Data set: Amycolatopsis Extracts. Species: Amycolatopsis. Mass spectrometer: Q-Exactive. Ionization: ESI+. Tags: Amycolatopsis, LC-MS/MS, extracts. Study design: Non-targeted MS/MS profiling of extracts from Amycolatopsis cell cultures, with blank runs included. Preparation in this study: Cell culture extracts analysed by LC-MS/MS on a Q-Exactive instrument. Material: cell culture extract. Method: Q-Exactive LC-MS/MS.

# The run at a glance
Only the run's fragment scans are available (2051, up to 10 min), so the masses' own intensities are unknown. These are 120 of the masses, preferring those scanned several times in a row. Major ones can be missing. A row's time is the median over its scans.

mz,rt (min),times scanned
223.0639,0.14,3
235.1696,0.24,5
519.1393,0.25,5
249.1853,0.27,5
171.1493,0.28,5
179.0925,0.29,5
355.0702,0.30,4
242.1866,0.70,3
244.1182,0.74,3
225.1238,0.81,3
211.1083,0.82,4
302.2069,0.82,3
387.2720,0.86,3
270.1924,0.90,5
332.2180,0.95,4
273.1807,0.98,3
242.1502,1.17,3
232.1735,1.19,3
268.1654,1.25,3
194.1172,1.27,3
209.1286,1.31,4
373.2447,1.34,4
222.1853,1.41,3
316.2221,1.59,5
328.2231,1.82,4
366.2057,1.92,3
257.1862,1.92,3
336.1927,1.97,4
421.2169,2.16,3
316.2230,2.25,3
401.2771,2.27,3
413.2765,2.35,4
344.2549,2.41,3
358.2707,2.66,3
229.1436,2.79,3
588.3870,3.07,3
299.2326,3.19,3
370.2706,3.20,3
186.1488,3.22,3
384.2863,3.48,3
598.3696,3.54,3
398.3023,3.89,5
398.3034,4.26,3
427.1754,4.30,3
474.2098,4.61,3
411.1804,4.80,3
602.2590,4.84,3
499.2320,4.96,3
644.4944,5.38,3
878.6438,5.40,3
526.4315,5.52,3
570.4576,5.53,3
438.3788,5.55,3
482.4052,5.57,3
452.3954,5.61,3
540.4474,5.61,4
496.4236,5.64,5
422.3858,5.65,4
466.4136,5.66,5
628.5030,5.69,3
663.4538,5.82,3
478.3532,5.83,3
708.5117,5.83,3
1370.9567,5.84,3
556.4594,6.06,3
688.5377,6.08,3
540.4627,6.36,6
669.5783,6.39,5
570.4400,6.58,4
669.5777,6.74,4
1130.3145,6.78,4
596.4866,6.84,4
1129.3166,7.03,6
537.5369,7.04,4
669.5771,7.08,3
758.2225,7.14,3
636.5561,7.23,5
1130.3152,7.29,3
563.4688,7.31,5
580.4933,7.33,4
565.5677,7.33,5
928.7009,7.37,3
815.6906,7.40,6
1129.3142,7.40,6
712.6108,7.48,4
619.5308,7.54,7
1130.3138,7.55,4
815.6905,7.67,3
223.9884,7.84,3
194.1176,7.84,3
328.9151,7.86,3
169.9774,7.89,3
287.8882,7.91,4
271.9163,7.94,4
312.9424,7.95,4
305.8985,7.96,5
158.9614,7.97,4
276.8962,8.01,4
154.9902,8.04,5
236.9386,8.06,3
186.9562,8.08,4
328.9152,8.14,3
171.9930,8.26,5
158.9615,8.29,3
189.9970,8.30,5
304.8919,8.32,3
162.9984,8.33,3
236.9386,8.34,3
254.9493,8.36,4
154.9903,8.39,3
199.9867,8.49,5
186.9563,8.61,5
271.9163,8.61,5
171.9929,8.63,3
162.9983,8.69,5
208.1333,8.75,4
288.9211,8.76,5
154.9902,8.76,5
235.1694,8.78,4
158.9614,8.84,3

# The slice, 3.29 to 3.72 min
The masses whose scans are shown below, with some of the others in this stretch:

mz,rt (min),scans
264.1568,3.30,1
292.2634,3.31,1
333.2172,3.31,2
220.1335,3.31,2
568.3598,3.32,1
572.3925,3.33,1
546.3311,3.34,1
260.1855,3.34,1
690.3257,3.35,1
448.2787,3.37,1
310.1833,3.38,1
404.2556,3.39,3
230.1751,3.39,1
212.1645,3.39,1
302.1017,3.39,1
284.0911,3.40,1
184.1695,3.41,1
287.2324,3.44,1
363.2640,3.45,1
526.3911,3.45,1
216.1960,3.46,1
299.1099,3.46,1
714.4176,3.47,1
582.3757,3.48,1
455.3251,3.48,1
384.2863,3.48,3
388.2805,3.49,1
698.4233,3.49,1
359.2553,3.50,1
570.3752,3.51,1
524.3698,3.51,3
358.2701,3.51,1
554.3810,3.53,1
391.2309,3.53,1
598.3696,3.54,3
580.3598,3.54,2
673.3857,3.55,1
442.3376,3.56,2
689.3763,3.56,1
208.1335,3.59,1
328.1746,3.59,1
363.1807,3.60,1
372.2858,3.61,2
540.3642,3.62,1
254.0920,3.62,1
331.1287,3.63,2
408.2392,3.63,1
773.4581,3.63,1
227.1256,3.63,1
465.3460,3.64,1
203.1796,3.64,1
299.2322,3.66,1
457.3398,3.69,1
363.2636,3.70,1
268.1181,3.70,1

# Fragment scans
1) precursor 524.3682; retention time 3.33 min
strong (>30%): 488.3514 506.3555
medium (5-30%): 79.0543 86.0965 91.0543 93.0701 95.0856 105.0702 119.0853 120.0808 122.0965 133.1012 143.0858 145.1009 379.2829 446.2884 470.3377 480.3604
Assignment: Mass differences fit 3 H2O to 470.3377. Low-mass fragments fit 145.1009 C11H13+, 143.0858 C11H11+, 133.1012 C10H13+, 122.0965 C8H12N+, 120.0808 C8H10N+, 119.0853 C9H11+, 105.0702 C8H9+, 95.0856 C7H11+, 93.0701 C7H9+, 91.0543 C7H7+, 86.0965 C5H12N+, 79.0543 C6H7+.

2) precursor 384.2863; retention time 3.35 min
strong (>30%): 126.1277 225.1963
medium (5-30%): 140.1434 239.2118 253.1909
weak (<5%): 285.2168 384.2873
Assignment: Likely formula C20H37N3O4 ([M+H]+, ion C20H38N3O4+). Estimated probability 0.76. Class: Carboxylic acids and derivatives.
Peak formulas, by exact mass: 126.1277 = C8H16N+ | 140.1434 = C9H18N+ | 225.1963 = C13H25N2O+ | 239.2118 = C14H27N2O+ | 253.1909 = C14H25N2O2+ | 285.2168 = C15H29N2O3+ | 384.2873 = C20H38N3O4+ precursor

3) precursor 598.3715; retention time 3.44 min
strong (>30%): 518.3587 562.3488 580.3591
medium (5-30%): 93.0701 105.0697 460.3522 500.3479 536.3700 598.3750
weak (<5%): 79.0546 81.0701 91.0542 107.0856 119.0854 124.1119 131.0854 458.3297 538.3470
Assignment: Mass differences fit H2O to 580.3591, 2 H2O to 562.3488. Low-mass fragments fit 105.0697 C8H9+, 93.0701 C7H9+. Formula candidates: C30H52N3O9+, score 0.44.

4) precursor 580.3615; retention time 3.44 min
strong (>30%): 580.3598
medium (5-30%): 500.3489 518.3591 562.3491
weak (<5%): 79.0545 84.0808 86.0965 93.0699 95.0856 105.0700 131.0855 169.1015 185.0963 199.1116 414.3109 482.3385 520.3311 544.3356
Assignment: Mass differences fit H2O to 562.3491. Formula candidates: C28H55NO9P+, score 0.68; C33H51NNaO6+, score 0.17; C30H50N3O8+, score 0.15. If right, neutral C28H54NO9P, [M+H]+. If C28H55NO9P+: assigned ions: 562.3491 C28H53NO8P+, 518.3591 C27H53NO6P+, 500.3489 C27H51NO5P+, 482.3385 C27H49NO4P+, 199.1116 C14H15O+, 185.0963 C13H13O+, 169.1015 C13H13+, 131.0855 C10H11+, 105.0700 C8H9+, 95.0856 C7H11+, 93.0699 C7H9+, 86.0965 C5H12N+, 84.0808 C5H10N+, 79.0545 C6H7+.

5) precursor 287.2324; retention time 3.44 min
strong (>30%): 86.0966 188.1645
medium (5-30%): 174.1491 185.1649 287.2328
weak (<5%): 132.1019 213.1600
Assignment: Likely formula C15H30N2O3 ([M+H]+, ion C15H31N2O3+). Estimated probability 0.99. Class: Carboxylic acids and derivatives.
Peak formulas, by exact mass: 86.0966 = C5H12N+ | 174.1491 = C9H20NO2+ | 185.1649 = C10H21N2O+ | 188.1645 = C10H22NO2+ | 287.2328 = C15H31N2O3+ precursor

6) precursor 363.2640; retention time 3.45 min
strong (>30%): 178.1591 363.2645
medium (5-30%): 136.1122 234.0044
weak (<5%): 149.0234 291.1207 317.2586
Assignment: The ion is C21H35N2O3+. Estimated probability 0.99.
Peak formulas, by exact mass: 136.1122 = C9H14N+ | 178.1591 = C12H20N+ | 317.2586 = C20H33N2O+ | 363.2645 = C21H35N2O3+ precursor

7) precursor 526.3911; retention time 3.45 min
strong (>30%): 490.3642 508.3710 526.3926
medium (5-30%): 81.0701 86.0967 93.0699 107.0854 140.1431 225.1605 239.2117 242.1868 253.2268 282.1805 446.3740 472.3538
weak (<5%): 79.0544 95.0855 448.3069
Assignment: Low-mass fragments fit 140.1431 C9H18N+, 107.0854 C8H11+, 95.0855 C7H11+, 93.0699 C7H9+, 86.0967 C5H12N+, 81.0701 C6H9+, 79.0544 C6H7+.

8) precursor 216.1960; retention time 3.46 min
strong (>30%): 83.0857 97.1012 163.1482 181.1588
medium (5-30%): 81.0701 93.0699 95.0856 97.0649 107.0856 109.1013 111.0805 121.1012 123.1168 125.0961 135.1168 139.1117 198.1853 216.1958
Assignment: The ion is C12H26NO2+. Estimated probability 1.00.
Peak formulas, by exact mass: 81.0701 = C6H9+ | 83.0857 = C6H11+ | 93.0699 = C7H9+ | 95.0856 = C7H11+ | 97.0649 = C6H9O+ | 97.1012 = C7H13+ | 107.0856 = C8H11+ | 109.1013 = C8H13+ | 111.0805 = C7H11O+ | 121.1012 = C9H13+ | 123.1168 = C9H15+ | 135.1168 = C10H15+ | 139.1117 = C9H15O+ | 163.1482 = C12H19+ | 181.1588 = C12H21O+ | 198.1853 = C12H24NO+ | 216.1958 = C12H26NO2+ precursor

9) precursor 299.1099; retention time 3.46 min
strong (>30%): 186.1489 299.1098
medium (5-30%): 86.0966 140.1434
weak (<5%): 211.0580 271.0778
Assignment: Low-mass fragments fit 86.0966 C5H12N+.

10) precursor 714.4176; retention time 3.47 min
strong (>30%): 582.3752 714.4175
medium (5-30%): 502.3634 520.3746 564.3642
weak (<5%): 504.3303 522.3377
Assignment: Best ion formula, uncertain: C38H61NNaO10+. Estimated probability 0.51.
Peak formulas, by exact mass: 520.3746 = C32H51NNaO3+ | 582.3752 = C33H53NNaO6+ | 714.4175 = C38H61NNaO10+ precursor

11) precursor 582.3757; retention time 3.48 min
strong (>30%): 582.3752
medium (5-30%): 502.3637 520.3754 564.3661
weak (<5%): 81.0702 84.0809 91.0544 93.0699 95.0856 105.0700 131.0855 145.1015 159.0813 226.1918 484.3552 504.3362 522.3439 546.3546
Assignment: Mass differences fit H2O to 564.3661, 2 H2O to 546.3546. Formula candidates: C30H52N3O8+, score 0.89. If right, neutral C30H51N3O8, [M+H]+. If C30H52N3O8+: fragments: 564.3661 C30H50N3O7+, 546.3546 C30H48N3O6+, 522.3439 C29H48NO7+, 520.3754 C29H50N3O5+, 502.3637 C29H48N3O4+, 484.3552 C29H46N3O3+, 226.1918 C12H24N3O+, 159.0813 C11H11O+, 145.1015 C11H13+, 131.0855 C10H11+, 105.0700 C8H9+, 95.0856 C7H11+, 93.0699 C7H9+, 91.0544 C7H7+, 84.0809 C5H10N+, 81.0702 C6H9+.

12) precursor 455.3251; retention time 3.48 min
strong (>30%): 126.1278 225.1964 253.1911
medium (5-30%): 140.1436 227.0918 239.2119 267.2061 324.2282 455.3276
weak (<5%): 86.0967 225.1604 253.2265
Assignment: Low-mass fragments fit 140.1436 C9H18N+, 126.1278 C8H16N+. Formula candidates: C28H43N2O3+, score 0.16.

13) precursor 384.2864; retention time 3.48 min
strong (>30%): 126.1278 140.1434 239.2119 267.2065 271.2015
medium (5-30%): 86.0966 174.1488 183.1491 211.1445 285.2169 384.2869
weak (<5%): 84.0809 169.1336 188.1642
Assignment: Likely formula C20H37N3O4 ([M+H]+, ion C20H38N3O4+). This scan alone may not settle the call. Estimated probability 0.85.
Peak formulas, by exact mass: 86.0966 = C5H12N+ | 126.1278 = C8H16N+ | 140.1434 = C9H18N+ | 174.1488 = C9H20NO2+ | 183.1491 = C10H19N2O+ | 211.1445 = C11H19N2O2+ | 239.2119 = C14H27N2O+ | 267.2065 = C15H27N2O2+ | 271.2015 = C14H27N2O3+ | 285.2169 = C15H29N2O3+ | 384.2869 = C20H38N3O4+ precursor

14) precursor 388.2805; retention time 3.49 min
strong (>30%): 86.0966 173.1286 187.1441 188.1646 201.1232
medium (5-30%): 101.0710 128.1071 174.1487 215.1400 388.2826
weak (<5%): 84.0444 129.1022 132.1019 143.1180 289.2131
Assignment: Formula candidates: C19H38N3O5+, score 0.81. If right, neutral C19H37N3O5, [M+H]+. If C19H38N3O5+: fragments: 215.1400 C10H19N2O3+, 201.1232 C9H17N2O3+, 188.1646 C10H22NO2+, 187.1441 C9H19N2O2+, 174.1487 C9H20NO2+, 173.1286 C8H17N2O2+, 129.1022 C6H13N2O+, 128.1071 C7H14NO+, 101.0710 C4H9N2O+, 86.0966 C5H12N+.

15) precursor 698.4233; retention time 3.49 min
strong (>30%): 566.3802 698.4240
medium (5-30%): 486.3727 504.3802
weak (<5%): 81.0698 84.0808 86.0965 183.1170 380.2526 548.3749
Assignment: Mass differences fit C5H8O4 to 566.3802. Low-mass fragments fit 86.0965 C5H12N+. Formula candidates: C38H61NNaO9+, score 0.29.

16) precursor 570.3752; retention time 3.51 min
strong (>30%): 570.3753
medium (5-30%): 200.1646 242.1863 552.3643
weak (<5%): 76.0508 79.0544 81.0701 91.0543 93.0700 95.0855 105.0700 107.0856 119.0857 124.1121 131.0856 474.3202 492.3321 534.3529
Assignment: Best ion formula, uncertain: C29H52N3O8+. Estimated probability 0.65.
Peak formulas, by exact mass: 79.0544 = C6H7+ | 81.0701 = C6H9+ | 91.0543 = C7H7+ | 93.0700 = C7H9+ | 95.0855 = C7H11+ | 105.0700 = C8H9+ | 107.0856 = C8H11+ | 119.0857 = C9H11+ | 124.1121 = C8H14N+ | 131.0856 = C10H11+ | 200.1646 = C11H22NO2+ | 242.1863 = C12H24N3O2+ | 492.3321 = C28H46NO6+ | 534.3529 = C29H48N3O6+ | 552.3643 = C29H50N3O7+ | 570.3753 = C29H52N3O8+ precursor

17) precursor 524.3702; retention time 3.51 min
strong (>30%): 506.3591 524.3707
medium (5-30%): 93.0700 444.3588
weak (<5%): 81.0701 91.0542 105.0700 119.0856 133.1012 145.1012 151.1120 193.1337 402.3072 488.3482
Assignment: Best ion formula, uncertain: C28H50N3O6+. Estimated probability 0.58.
Peak formulas, by exact mass: 81.0701 = C6H9+ | 93.0700 = C7H9+ | 105.0700 = C8H9+ | 133.1012 = C10H13+ | 444.3588 = C27H46N3O2+ | 506.3591 = C28H48N3O5+ | 524.3707 = C28H50N3O6+ precursor

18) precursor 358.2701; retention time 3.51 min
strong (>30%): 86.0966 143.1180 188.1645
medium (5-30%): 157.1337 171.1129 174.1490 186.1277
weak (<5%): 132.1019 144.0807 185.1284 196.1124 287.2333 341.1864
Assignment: Likely formula C18H35N3O4 ([M+H]+, ion C18H36N3O4+). Estimated probability 0.98. Class: Polypeptides.
Peak formulas, by exact mass: 86.0966 = C5H12N+ | 143.1180 = C7H15N2O+ | 144.0807 = C10H10N+ | 157.1337 = C8H17N2O+ | 171.1129 = C8H15N2O2+ | 174.1490 = C9H20NO2+ | 186.1277 = C13H16N+ | 188.1645 = C10H22NO2+ | 287.2333 = C15H31N2O3+

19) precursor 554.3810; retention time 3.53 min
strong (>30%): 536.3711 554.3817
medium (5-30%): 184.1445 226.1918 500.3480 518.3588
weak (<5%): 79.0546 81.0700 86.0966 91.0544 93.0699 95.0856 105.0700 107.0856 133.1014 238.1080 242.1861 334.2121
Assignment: Best ion formula, uncertain: C29H52N3O7+. Estimated probability 0.90.
Peak formulas, by exact mass: 79.0546 = C6H7+ | 81.0700 = C6H9+ | 86.0966 = C5H12N+ | 91.0544 = C7H7+ | 93.0699 = C7H9+ | 95.0856 = C7H11+ | 105.0700 = C8H9+ | 107.0856 = C8H11+ | 133.1014 = C10H13+ | 184.1445 = C9H18N3O+ | 226.1918 = C12H24N3O+ | 238.1080 = C12H16NO4+ | 242.1861 = C12H24N3O2+ | 334.2121 = C18H28N3O3+ | 500.3480 = C29H46N3O4+ | 518.3588 = C29H48N3O5+ | 536.3711 = C29H50N3O6+ | 554.3817 = C29H52N3O7+ precursor

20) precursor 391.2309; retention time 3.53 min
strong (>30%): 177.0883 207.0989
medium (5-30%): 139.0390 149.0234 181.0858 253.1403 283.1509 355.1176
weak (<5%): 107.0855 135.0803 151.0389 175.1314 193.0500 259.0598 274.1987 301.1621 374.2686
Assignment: [M+H]+ of C15H30N6O6. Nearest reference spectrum Hexa(methoxymethyl)melamine, COCN(COC)c1nc(N(COC)COC)nc(N(COC)COC)n1; the fit is partial, so an isomer is as likely. Class: Organic nitrogen compounds / Organonitrogen compounds.
Peak formulas, by exact mass: 177.0883 = C7H9N6+ | 207.0989 = C8H11N6O+ | 253.1403 = C9H21N2O6+ | 301.1621 = C11H21N6O4+

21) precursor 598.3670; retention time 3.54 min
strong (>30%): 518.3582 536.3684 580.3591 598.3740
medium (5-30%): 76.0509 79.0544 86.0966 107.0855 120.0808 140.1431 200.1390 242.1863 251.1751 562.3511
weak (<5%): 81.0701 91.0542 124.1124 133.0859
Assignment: Mass differences fit H2O to 580.3591. Low-mass fragments fit 140.1431 C9H18N+, 120.0808 C8H10N+, 107.0855 C8H11+, 86.0966 C5H12N+, 79.0544 C6H7+. Possible markers: 86.0966 (leucine or isoleucine immonium). Formula candidates: C30H52N3O9+, score 0.25; C28H53N3NaO9+, score 0.23.

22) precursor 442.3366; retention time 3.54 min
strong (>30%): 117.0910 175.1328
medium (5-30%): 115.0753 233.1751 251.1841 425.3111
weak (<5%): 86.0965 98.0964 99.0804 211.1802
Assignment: [M+NH4]+ of C21H44O8, probably PPG (7), CC(O)COC(C)COC(C)COC(C)COC(C)COC(C)COC(C)CO. Estimated probability 0.76. Class: Organooxygen compounds.
Peak formulas, by exact mass: 115.0753 = C6H11O2+ | 117.0910 = C6H13O2+ | 175.1328 = C9H19O3+ | 233.1751 = C12H25O4+ | 251.1841 = C12H27O5+ | 425.3111 = C21H45O8+
Structure candidates for C21H44O8 [M+NH4]+, most likely first: PPG (7), CC(O)COC(C)COC(C)COC(C)COC(C)COC(C)COC(C)CO 0.76 | CC(O)COCC(C)OCC(C)OCC(C)OCC(C)OCC(C)OCC(C)O 0.04 | none of these 0.20

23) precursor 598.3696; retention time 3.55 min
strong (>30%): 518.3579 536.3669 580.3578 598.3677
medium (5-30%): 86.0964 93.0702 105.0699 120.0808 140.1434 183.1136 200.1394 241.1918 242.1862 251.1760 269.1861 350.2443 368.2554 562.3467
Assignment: Mass differences fit H2O to 580.3578, 2 H2O to 562.3467. Formula candidates: C30H52N3O9+, score 0.59. If right, neutral C30H51N3O9, [M+H]+. If C30H52N3O9+: assigned product ions: 580.3578 C30H50N3O8+, 562.3467 C30H48N3O7+, 518.3579 C29H48N3O5+, 368.2554 C19H34N3O4+, 350.2443 C19H32N3O3+, 269.1861 C14H25N2O3+, 251.1760 C14H23N2O2+, 242.1862 C12H24N3O2+, 241.1918 C13H25N2O2+, 200.1394 C9H18N3O2+, 183.1136 C9H15N2O2+, 140.1434 C9H18N+, 120.0808 C8H10N+, 105.0699 C8H9+, 93.0702 C7H9+, 86.0964 C5H12N+.

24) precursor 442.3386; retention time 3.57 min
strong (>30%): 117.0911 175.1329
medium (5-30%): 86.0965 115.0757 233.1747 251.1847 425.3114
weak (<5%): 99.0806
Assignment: [M+NH4]+ of C21H44O8, probably PPG (7), CC(O)COC(C)COC(C)COC(C)COC(C)COC(C)COC(C)CO. Estimated probability 0.76. Class: Organooxygen compounds.
Peak formulas, by exact mass: 115.0757 = C6H11O2+ | 117.0911 = C6H13O2+ | 175.1329 = C9H19O3+ | 233.1747 = C12H25O4+ | 251.1847 = C12H27O5+ | 425.3114 = C21H45O8+
Structure candidates for C21H44O8 [M+NH4]+, most likely first: PPG (7), CC(O)COC(C)COC(C)COC(C)COC(C)COC(C)COC(C)CO 0.76 | CC(O)COCC(C)OCC(C)OCC(C)OCC(C)OCC(C)OCC(C)O 0.04 | none of these 0.20

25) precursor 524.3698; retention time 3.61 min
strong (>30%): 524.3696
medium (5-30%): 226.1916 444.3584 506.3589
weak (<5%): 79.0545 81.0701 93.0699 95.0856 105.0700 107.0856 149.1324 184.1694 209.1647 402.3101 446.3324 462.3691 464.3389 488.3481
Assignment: Best ion formula, uncertain: C28H50N3O6+. Estimated probability 0.84.
Peak formulas, by exact mass: 79.0545 = C6H7+ | 81.0701 = C6H9+ | 93.0699 = C7H9+ | 95.0856 = C7H11+ | 105.0700 = C8H9+ | 107.0856 = C8H11+ | 149.1324 = C11H17+ | 184.1694 = C11H22NO+ | 209.1647 = C12H21N2O+ | 226.1916 = C12H24N3O+ | 402.3101 = C24H40N3O2+ | 444.3584 = C27H46N3O2+ | 462.3691 = C27H48N3O3+ | 464.3389 = C27H46NO5+ | 488.3481 = C28H46N3O4+ | 506.3589 = C28H48N3O5+ | 524.3696 = C28H50N3O6+ precursor

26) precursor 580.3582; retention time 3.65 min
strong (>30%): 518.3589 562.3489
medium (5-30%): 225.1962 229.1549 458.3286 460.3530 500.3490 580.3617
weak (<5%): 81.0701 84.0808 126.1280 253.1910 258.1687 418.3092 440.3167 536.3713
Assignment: Mass differences fit H2O to 562.3489. Formula candidates: C30H50N3O8+, score 0.82. If right, neutral C30H49N3O8, [M+H]+. If C30H50N3O8+: fragments: 562.3489 C30H48N3O7+, 536.3713 C29H50N3O6+, 518.3589 C29H48N3O5+, 500.3490 C29H46N3O4+, 460.3530 C27H46N3O3+, 458.3286 C28H44NO4+, 440.3167 C28H42NO3+, 253.1910 C14H25N2O2+, 229.1549 C11H21N2O3+, 225.1962 C13H25N2O+, 126.1280 C8H16N+.

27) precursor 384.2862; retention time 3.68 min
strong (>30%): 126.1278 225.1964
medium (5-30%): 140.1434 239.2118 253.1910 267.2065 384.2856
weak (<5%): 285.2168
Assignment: Likely formula C20H37N3O4 ([M+H]+, ion C20H38N3O4+). Estimated probability 0.76. Class: Carboxylic acids and derivatives.
Peak formulas, by exact mass: 126.1278 = C8H16N+ | 140.1434 = C9H18N+ | 225.1964 = C13H25N2O+ | 239.2118 = C14H27N2O+ | 253.1910 = C14H25N2O2+ | 267.2065 = C15H27N2O2+ | 285.2168 = C15H29N2O3+ | 384.2856 = C20H38N3O4+ precursor

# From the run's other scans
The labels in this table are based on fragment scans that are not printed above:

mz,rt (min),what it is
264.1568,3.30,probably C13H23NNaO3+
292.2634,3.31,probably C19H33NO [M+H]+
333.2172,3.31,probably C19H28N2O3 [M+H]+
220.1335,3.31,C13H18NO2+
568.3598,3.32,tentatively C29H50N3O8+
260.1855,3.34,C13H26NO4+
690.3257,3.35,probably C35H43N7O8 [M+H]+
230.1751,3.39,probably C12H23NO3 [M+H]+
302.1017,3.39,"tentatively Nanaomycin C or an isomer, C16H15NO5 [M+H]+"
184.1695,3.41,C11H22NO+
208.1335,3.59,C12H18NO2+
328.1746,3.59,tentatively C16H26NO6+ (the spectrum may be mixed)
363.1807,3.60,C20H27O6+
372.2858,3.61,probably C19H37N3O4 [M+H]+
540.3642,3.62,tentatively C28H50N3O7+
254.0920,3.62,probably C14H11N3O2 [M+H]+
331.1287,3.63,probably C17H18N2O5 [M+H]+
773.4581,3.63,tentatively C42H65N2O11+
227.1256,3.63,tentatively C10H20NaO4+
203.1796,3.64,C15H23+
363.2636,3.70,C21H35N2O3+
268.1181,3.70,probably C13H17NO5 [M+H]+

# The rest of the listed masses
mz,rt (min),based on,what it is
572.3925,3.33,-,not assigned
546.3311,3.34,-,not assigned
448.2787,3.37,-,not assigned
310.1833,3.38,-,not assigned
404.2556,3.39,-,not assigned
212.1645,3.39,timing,probably [M+H-H2O]+ of the molecule that gives 230.1751 (C12H23NO3)
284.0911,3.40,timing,probably [M+H-H2O]+ of the molecule that gives 302.1017 (tentatively Nanaomycin C or an isomer)
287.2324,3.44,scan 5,probably C15H30N2O3 [M+H]+
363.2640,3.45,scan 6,C21H35N2O3+
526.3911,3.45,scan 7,not assigned
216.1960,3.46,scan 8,C12H26NO2+
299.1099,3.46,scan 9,not assigned
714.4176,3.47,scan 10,tentatively C38H61NNaO10+
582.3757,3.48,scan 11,not assigned
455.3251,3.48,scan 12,not assigned
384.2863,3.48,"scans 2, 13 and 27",probably C20H37N3O4 [M+H]+
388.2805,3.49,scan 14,not assigned
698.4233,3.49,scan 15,not assigned
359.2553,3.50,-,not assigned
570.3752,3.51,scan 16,tentatively C29H52N3O8+
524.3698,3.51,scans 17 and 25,tentatively C28H50N3O6+
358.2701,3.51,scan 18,probably C18H35N3O4 [M+H]+
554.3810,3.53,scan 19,tentatively C29H52N3O7+
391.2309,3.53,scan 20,"tentatively Hexa(methoxymethyl)melamine or an isomer, C15H30N6O6 [M+H]+, usually a lab contaminant"
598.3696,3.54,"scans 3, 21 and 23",not assigned
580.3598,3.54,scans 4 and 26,not assigned
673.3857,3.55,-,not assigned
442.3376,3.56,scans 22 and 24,"likely PPG (7), C21H44O8 [M+NH4]+, usually a lab contaminant"
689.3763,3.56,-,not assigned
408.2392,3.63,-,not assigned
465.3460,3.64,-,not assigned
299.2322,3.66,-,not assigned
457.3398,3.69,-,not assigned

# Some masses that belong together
- At 3.39 min, 2 masses probably come from one molecule, C12H23NO3: 230.1751 [M+H]+ and 212.1645 [M+H-H2O]+.
- At 3.39 min, 2 masses probably come from one molecule, tentatively Nanaomycin C or an isomer (C16H15NO5): 302.1017 [M+H]+ and 284.0911 [M+H-H2O]+.